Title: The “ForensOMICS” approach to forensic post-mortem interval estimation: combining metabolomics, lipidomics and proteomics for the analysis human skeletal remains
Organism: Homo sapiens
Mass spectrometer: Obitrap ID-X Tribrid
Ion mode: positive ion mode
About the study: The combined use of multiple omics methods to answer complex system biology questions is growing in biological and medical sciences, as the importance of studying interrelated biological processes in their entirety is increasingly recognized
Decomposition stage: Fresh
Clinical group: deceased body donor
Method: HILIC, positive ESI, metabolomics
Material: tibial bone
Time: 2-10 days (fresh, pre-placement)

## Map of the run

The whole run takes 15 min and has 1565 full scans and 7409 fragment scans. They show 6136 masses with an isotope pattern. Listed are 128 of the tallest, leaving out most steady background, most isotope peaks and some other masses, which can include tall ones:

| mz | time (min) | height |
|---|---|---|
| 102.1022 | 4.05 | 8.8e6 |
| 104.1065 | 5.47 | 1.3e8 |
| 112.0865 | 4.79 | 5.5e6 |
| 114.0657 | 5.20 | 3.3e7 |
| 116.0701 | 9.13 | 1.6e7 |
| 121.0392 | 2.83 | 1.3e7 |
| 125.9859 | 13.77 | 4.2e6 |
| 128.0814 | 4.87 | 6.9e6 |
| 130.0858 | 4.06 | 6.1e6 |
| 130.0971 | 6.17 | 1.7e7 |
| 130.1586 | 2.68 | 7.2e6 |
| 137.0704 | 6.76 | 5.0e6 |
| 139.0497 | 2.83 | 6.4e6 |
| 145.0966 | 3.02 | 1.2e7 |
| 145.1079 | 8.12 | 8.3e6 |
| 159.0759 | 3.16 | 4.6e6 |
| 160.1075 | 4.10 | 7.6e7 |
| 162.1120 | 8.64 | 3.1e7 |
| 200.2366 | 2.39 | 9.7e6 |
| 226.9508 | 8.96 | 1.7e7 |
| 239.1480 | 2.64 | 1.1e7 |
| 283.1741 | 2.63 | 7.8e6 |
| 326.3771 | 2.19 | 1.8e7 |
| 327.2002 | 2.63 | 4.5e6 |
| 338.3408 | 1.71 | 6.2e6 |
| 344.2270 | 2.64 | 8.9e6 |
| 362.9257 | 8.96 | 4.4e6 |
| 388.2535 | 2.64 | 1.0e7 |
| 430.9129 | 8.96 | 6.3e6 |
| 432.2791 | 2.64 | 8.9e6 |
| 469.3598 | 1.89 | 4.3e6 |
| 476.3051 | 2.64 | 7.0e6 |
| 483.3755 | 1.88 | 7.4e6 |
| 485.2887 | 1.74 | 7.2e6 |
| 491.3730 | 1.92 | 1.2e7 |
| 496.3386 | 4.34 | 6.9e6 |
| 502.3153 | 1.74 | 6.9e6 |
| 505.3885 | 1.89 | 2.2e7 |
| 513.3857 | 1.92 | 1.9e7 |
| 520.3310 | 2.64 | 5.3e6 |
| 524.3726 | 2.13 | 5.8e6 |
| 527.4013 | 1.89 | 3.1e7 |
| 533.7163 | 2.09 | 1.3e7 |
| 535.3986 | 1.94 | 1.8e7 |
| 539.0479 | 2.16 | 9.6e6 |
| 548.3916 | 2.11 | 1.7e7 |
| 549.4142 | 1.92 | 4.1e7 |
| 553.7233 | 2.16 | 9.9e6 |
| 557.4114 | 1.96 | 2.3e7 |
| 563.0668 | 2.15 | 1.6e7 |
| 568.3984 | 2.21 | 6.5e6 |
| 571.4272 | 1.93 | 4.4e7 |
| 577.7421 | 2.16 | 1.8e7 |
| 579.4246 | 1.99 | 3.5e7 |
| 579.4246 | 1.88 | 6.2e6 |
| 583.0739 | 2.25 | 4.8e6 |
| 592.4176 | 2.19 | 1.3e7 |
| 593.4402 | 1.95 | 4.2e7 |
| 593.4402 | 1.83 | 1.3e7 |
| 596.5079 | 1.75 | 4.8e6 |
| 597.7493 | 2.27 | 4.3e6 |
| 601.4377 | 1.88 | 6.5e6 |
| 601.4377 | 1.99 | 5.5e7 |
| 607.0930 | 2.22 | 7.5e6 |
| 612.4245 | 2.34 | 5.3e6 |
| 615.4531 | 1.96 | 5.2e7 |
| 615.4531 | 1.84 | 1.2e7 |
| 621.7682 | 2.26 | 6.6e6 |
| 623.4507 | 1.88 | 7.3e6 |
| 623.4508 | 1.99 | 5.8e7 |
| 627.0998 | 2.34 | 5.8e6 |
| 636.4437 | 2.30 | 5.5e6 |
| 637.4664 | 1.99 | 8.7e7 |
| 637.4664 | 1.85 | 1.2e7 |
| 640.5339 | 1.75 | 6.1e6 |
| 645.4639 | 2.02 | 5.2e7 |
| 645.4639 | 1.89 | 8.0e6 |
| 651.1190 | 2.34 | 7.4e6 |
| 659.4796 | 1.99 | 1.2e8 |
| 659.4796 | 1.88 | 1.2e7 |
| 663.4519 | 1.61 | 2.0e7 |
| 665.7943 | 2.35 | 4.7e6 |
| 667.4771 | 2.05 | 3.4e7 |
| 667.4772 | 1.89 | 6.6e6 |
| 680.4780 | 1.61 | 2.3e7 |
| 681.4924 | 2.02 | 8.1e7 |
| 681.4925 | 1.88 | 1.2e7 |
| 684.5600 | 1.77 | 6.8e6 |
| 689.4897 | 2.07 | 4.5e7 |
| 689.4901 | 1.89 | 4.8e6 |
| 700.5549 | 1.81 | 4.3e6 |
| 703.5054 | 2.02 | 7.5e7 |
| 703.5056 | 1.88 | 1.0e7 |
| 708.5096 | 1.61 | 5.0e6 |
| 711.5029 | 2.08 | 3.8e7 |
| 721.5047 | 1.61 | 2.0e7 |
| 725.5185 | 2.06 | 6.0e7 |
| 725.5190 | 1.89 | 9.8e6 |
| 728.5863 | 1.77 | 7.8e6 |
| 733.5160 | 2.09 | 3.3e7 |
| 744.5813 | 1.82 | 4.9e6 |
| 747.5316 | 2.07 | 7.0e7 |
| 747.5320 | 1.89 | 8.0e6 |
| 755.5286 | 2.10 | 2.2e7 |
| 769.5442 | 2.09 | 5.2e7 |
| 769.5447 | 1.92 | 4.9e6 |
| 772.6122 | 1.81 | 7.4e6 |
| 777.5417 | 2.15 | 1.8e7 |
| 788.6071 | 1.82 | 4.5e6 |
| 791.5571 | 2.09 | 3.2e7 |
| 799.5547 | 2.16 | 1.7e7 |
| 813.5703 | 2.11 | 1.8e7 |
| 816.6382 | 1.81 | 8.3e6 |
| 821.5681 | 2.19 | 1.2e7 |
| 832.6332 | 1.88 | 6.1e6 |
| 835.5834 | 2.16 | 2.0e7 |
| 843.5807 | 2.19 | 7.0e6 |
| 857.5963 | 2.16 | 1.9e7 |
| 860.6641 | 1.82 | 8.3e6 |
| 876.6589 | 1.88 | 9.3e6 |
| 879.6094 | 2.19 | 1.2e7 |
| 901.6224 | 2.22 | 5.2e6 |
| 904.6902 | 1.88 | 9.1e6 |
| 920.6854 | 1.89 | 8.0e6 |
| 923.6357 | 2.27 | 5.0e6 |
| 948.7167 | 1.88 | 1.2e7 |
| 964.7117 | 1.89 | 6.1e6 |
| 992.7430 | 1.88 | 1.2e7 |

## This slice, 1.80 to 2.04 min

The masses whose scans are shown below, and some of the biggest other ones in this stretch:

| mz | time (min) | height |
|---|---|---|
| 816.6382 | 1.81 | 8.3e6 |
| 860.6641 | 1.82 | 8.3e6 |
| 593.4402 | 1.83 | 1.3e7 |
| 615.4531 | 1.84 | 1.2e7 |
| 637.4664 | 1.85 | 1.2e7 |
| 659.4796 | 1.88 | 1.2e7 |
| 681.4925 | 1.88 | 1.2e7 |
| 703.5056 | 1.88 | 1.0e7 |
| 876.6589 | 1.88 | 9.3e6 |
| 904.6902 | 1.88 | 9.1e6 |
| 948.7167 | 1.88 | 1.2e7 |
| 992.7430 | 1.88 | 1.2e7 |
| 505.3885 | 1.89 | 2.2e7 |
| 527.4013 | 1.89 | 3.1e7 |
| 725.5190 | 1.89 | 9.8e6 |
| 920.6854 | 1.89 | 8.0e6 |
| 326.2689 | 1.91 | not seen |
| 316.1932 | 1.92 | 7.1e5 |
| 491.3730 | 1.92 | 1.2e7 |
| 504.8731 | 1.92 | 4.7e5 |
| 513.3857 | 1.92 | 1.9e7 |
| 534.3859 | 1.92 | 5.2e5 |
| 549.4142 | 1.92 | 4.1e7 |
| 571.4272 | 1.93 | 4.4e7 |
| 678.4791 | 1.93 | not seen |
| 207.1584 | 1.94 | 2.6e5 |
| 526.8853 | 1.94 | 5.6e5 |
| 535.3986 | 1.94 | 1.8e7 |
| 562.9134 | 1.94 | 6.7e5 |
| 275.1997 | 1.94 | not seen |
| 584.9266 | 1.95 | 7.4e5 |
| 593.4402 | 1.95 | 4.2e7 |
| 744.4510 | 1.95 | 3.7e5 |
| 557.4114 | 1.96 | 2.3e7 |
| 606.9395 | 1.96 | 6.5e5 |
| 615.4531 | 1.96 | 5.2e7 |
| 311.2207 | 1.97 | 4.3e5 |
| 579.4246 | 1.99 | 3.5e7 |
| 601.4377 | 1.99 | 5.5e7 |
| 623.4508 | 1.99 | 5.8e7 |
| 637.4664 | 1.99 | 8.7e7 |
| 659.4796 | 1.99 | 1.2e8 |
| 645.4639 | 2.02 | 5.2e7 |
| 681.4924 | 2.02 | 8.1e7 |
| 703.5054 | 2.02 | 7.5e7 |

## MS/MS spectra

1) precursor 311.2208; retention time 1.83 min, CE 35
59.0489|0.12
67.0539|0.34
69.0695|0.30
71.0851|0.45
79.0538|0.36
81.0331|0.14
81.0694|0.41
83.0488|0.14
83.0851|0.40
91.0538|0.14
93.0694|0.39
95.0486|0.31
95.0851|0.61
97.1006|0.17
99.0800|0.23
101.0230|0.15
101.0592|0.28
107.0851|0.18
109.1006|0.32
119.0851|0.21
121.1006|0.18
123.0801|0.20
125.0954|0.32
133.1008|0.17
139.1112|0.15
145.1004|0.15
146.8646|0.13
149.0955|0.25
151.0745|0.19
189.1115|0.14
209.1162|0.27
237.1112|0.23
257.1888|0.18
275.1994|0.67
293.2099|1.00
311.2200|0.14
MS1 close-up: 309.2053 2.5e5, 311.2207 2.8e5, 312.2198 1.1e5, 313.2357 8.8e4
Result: Composition C18H31O4+; not identified further.
Fragment ions: m/z 59.0489 C3H7O+ | m/z 67.0539 C5H7+ | m/z 69.0695 C5H9+ | m/z 71.0851 C5H11+ | m/z 79.0538 C6H7+ | m/z 81.0331 C5H5O+ | m/z 81.0694 C6H9+ | m/z 83.0488 C5H7O+ | m/z 83.0851 C6H11+ | m/z 91.0538 C7H7+ | m/z 93.0694 C7H9+ | m/z 95.0486 C6H7O+ | m/z 95.0851 C7H11+ | m/z 97.1006 C7H13+ | m/z 99.0800 C6H11O+ | m/z 101.0230 C4H5O3+ | m/z 101.0592 C5H9O2+ | m/z 107.0851 C8H11+ | m/z 109.1006 C8H13+ | m/z 119.0851 C9H11+ | m/z 121.1006 C9H13+ | m/z 123.0801 C8H11O+ | m/z 125.0954 C8H13O+ | m/z 133.1008 C10H13+ | m/z 139.1112 C9H15O+ | m/z 145.1004 C11H13+ | m/z 149.0955 C10H13O+ | m/z 151.0745 C9H11O2+ | m/z 189.1115 C9H17O4+ | m/z 209.1162 C12H17O3+ | m/z 257.1888 C18H25O+ loss of 3 H2O | m/z 275.1994 C18H27O2+ loss of 2 H2O | m/z 293.2099 C18H29O3+ loss of H2O | m/z 311.2200 precursor

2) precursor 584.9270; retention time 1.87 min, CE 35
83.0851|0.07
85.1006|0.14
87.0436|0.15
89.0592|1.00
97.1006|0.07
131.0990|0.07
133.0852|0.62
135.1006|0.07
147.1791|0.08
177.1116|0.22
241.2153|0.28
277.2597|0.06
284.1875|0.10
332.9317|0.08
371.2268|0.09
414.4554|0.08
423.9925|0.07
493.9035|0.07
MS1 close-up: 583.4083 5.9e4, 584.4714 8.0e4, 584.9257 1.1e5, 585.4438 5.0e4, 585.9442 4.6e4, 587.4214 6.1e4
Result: Reads as multiply charged ion. Another ion of the same compound would help confirm this. The spectrum may be mixed.

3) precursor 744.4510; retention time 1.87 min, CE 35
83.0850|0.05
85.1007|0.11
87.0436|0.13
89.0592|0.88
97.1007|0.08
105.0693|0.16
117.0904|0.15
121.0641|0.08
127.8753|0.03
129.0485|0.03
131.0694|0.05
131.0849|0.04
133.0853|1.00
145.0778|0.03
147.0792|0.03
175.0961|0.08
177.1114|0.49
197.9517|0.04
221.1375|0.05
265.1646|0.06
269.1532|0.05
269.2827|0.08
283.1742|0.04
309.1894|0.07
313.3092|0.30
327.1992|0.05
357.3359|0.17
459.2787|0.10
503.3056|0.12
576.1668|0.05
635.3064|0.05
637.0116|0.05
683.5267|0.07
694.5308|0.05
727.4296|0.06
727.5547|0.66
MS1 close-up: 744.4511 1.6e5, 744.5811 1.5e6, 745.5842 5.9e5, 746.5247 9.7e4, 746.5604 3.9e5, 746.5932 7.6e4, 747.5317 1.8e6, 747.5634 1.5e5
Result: Likely formula C38H62O13 ([M+NH4]+, ion C38H66NO13+). A better scan would help confirm this. The spectrum may be mixed.
Candidates for C38H62O13 [M+NH4]+, with the chance of each: CC(c1ccccc1)c1ccc(OCCOCCOCCOCCOCCOCCOCCOCCOCCOCCOCCOCCO)cc1 (in silico): 10% | OCCOCCOCCOCCOCCOCCOCCOCCOCCOCCOCCOCCOc1ccc(CCc2ccccc2)cc1 (in silico): 4% | not listed: 86%
Fragment ions: m/z 83.0850 C6H11+ | m/z 85.1007 C6H13+ | m/z 87.0436 C4H7O2+ | m/z 89.0592 C4H9O2+ | m/z 97.1007 C7H13+ | m/z 105.0693 C8H9+ | m/z 117.0904 C6H13O2+ | m/z 121.0641 C8H9O+ | m/z 131.0694 C6H11O3+ | m/z 133.0853 C6H13O3+ | m/z 175.0961 C8H15O4+ | m/z 177.1114 C8H17O4+ | m/z 221.1375 C10H21O5+ | m/z 269.1532 C18H21O2+ | m/z 269.2827 C18H37O+ | m/z 283.1742 C12H27O7+ | m/z 309.1894 C14H29O7+ | m/z 313.3092 C20H41O2+ | m/z 327.1992 C14H31O8+ | m/z 357.3359 C22H45O3+ | m/z 459.2787 C20H43O11+

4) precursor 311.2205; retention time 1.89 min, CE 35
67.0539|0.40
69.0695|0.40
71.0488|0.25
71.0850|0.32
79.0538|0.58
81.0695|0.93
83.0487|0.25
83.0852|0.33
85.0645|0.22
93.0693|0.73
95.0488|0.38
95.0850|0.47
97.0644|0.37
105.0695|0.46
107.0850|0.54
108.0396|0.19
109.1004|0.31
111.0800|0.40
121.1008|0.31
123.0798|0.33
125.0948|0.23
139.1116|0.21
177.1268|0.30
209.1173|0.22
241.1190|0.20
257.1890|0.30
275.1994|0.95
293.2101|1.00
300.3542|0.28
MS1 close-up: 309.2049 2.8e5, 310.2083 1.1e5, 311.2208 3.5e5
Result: Composition C18H31O4+; not identified further.
Fragment ions: m/z 67.0539 C5H7+ | m/z 69.0695 C5H9+ | m/z 71.0488 C4H7O+ | m/z 71.0850 C5H11+ | m/z 79.0538 C6H7+ | m/z 81.0695 C6H9+ | m/z 83.0487 C5H7O+ | m/z 83.0852 C6H11+ | m/z 85.0645 C5H9O+ | m/z 93.0693 C7H9+ | m/z 95.0488 C6H7O+ | m/z 95.0850 C7H11+ | m/z 97.0644 C6H9O+ | m/z 105.0695 C8H9+ | m/z 107.0850 C8H11+ | m/z 109.1004 C8H13+ | m/z 111.0800 C7H11O+ | m/z 121.1008 C9H13+ | m/z 123.0798 C8H11O+ | m/z 125.0948 C8H13O+ | m/z 139.1116 C9H15O+ | m/z 177.1268 C12H17O+ | m/z 257.1890 C18H25O+ loss of 3 H2O | m/z 275.1994 C18H27O2+ loss of 2 H2O | m/z 293.2101 C18H29O3+ loss of H2O

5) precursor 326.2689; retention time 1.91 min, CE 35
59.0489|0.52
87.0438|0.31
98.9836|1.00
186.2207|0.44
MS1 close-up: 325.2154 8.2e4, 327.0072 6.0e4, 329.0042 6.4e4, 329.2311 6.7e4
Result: Composition C19H36NO3+; not identified further. A better scan would help confirm this.
Fragment ions: m/z 59.0489 C3H7O+ | m/z 87.0438 C4H7O2+ | m/z 186.2207 C12H28N+

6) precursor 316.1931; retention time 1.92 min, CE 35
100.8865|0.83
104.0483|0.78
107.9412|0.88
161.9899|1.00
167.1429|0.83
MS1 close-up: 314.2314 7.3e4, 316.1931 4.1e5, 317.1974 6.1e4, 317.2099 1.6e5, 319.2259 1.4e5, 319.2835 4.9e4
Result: Tentative composition C16H30NO3S+. Some main peaks are unassigned, so the spectrum may be mixed.

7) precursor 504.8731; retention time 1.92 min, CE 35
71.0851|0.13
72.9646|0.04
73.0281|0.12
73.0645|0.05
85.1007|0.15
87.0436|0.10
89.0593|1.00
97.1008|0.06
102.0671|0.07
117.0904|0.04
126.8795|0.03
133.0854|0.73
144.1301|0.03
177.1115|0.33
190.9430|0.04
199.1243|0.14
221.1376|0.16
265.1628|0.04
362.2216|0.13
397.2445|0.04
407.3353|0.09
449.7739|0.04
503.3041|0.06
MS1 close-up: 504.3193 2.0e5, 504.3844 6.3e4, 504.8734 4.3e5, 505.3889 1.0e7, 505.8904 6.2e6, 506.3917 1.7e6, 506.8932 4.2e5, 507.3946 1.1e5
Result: Formula: undetermined. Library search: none. The spectrum may be mixed.

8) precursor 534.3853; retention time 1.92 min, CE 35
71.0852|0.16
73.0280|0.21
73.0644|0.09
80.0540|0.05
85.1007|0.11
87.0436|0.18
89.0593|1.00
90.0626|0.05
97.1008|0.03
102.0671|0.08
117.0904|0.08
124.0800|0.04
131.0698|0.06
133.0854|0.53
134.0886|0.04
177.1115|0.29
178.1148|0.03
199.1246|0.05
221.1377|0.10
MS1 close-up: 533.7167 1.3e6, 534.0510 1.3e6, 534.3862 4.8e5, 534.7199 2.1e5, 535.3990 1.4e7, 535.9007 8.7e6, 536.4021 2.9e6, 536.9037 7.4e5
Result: Formula: undetermined. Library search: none. The spectrum may be mixed.

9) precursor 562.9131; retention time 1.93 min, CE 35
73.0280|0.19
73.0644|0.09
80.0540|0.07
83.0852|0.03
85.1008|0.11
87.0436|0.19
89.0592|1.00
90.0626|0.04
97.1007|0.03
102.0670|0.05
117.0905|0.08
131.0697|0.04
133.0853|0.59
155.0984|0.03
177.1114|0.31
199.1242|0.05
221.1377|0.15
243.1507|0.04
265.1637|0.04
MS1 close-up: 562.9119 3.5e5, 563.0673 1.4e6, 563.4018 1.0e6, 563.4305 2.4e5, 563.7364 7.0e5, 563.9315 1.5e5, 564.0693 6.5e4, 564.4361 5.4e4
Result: Formula: undetermined. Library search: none. The spectrum may be mixed.

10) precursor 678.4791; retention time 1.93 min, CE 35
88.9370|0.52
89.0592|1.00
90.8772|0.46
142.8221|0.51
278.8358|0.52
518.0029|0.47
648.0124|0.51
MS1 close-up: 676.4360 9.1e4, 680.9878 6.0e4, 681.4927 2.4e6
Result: Tentative composition C35H68NO11+. A better scan would help confirm this. Some main peaks are unassigned, so the spectrum may be mixed.

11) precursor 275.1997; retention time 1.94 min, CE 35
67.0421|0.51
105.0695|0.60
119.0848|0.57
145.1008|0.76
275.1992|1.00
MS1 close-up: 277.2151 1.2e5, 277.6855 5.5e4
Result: Likely formula C18H26O2 ([M+H]+, ion C18H27O2+).
Candidates for C18H26O2 [M+H]+, with the chance of each: Solwaric acid B, CC=Cc1cc(C)ccc1CCCCCCCC(=O)O: 14% | Solwaric acid A, C=CCc1cc(C)ccc1CCCCCCCC(=O)O: 4% | [(E)-6-(4-methylphenyl)hept-2-en-2-yl] 2-methylpropanoate, CC(=CCCC(C)c1ccc(C)cc1)OC(=O)C(C)C: 4% | not listed: 78%
Fragment ions: m/z 105.0695 C8H9+ | m/z 119.0848 C9H11+ | m/z 145.1008 C11H13+ | m/z 275.1992 precursor

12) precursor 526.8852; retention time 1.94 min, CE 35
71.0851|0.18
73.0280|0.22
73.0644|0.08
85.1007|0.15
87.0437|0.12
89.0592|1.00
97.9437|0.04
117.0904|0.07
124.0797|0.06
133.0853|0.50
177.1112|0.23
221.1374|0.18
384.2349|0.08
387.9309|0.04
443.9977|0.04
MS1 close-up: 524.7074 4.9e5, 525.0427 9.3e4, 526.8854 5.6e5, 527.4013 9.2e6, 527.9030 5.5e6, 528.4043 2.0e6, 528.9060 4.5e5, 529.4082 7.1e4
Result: Formula: undetermined. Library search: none. The spectrum may be mixed.

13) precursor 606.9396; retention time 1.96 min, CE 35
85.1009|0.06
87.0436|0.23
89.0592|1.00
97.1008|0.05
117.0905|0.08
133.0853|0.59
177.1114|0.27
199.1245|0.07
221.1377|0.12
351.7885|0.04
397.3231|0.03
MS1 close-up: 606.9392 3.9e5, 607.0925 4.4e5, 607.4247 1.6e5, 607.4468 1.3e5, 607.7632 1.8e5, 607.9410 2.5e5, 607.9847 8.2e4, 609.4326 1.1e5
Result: Formula: undetermined. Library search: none. The spectrum may be mixed.

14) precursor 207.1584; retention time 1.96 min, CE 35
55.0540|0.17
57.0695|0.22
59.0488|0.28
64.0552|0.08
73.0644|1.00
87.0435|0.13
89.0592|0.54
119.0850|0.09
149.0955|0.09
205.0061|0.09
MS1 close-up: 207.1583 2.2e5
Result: Likely formula C10H22O4 ([M+H]+, ion C10H23O4+). Likely class: Organooxygen compounds.
Candidates for C10H22O4 [M+H]+, with the chance of each: COCC(C)OCC(C)OCC(C)O: 23% | 3-[3-(3-methoxypropoxy)propoxy]propan-1-ol, COCCCOCCCOCCCO: 5% | 1-[1-(2-methoxypropoxy)propan-2-yloxy]propan-2-ol, COC(C)COCC(C)OCC(C)O: 3% | not listed: 69%
Fragment ions: m/z 55.0540 C4H7+ | m/z 57.0695 C4H9+ | m/z 59.0488 C3H7O+ | m/z 73.0644 C4H9O+ | m/z 87.0435 C4H7O2+ | m/z 89.0592 C4H9O2+ | m/z 119.0850 C9H11+

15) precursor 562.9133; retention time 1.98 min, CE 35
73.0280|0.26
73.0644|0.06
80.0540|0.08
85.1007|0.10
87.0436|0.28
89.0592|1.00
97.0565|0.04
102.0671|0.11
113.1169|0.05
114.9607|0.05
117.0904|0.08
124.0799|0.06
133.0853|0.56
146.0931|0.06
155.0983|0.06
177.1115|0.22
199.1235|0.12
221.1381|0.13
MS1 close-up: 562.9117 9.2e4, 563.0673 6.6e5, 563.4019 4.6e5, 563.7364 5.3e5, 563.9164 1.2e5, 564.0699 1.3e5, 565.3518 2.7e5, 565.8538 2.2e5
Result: Formula: undetermined. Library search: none. The spectrum may be mixed.

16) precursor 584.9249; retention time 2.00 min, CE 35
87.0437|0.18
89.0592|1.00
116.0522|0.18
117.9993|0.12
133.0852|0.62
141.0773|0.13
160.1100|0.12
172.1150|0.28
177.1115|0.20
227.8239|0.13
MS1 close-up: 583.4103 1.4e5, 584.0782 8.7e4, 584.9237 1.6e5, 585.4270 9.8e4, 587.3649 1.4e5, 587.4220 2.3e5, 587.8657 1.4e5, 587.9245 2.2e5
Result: Reads as multiply charged ion. Another ion of the same compound would help confirm this.

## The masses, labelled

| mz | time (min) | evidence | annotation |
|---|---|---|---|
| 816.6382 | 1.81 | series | likely a PEG-type polymer or detergent, in a series with steps of C2H4O |
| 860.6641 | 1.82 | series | likely a PEG-type polymer or detergent, in a series with steps of C2H4O |
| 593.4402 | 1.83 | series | likely a PEG-type polymer or detergent, in a series with steps of C2H4O |
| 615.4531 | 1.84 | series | likely a PEG-type polymer or detergent, in a series with steps of C2H4O |
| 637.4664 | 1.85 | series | likely a PEG-type polymer or detergent, in a series with steps of C2H4O |
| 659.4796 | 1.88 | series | likely a PEG-type polymer or detergent, in a series with steps of C2H4O |
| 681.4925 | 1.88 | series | likely a PEG-type polymer or detergent, in a series with steps of C2H4O |
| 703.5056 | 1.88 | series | likely a PEG-type polymer or detergent, in a series with steps of C2H4O |
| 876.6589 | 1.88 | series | likely a PEG-type polymer or detergent, in a series with steps of C2H4O |
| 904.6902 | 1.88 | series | likely a PEG-type polymer or detergent, in a series with steps of C2H4O |
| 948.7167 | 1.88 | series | likely a PEG-type polymer or detergent, in a series with steps of C2H4O |
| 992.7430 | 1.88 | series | likely a PEG-type polymer or detergent, in a series with steps of C2H4O |
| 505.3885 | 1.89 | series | likely a PEG-type polymer or detergent, in a series with steps of C2H4O |
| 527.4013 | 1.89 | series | likely a PEG-type polymer or detergent, in a series with steps of C2H4O |
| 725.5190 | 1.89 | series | likely a PEG-type polymer or detergent, in a series with steps of C2H4O |
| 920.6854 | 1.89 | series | likely a PEG-type polymer or detergent, in a series with steps of C2H4O |
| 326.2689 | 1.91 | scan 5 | probably C19H36NO3+ (not in the survey scan, so doubtful) |
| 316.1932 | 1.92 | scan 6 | tentatively C16H30NO3S+ (the spectrum may be mixed) |
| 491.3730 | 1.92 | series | likely a PEG-type polymer or detergent, in a series with steps of C2H4O |
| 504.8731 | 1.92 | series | likely a PEG-type polymer or detergent, in a series with steps of C2H4O |
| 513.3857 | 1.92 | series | likely a PEG-type polymer or detergent, in a series with steps of C2H4O |
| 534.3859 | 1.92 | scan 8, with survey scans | probably an isotope peak of 533.7164 |
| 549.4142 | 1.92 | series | likely a PEG-type polymer or detergent, in a series with steps of C2H4O |
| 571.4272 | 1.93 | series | likely a PEG-type polymer or detergent, in a series with steps of C2H4O |
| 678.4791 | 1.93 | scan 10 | tentatively C35H68NO11+ (the spectrum may be mixed) (not in the survey scan, so doubtful) |
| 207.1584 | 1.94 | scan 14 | probably C10H22O4 [M+H]+ |
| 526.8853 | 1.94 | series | likely a PEG-type polymer or detergent, in a series with steps of C2H4O |
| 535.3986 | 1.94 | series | likely a PEG-type polymer or detergent, in a series with steps of C2H4O |
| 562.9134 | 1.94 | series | likely a PEG-type polymer or detergent, in a series with steps of C2H4O |
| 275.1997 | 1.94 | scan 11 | probably C18H26O2 [M+H]+ (not in the survey scan, so doubtful) |
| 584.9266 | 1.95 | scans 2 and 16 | probably a multiply charged ion, in a PEG-type series, so probably a contaminant |
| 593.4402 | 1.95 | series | likely a PEG-type polymer or detergent, in a series with steps of C2H4O |
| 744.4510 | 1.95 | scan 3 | probably C38H62O13 [M+NH4]+ (the spectrum may be mixed), in a PEG-type series, so probably a contaminant |
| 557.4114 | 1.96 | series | likely a PEG-type polymer or detergent, in a series with steps of C2H4O |
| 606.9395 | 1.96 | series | likely a PEG-type polymer or detergent, in a series with steps of C2H4O |
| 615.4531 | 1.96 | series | likely a PEG-type polymer or detergent, in a series with steps of C2H4O |
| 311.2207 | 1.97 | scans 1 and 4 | C18H31O4+ |
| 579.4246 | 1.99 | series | likely a PEG-type polymer or detergent, in a series with steps of C2H4O |
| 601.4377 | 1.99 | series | likely a PEG-type polymer or detergent, in a series with steps of C2H4O |
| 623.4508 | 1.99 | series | likely a PEG-type polymer or detergent, in a series with steps of C2H4O |
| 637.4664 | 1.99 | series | likely a PEG-type polymer or detergent, in a series with steps of C2H4O |
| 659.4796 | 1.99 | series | likely a PEG-type polymer or detergent, in a series with steps of C2H4O |
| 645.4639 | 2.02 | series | likely a PEG-type polymer or detergent, in a series with steps of C2H4O |
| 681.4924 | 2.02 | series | likely a PEG-type polymer or detergent, in a series with steps of C2H4O |
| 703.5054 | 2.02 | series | likely a PEG-type polymer or detergent, in a series with steps of C2H4O |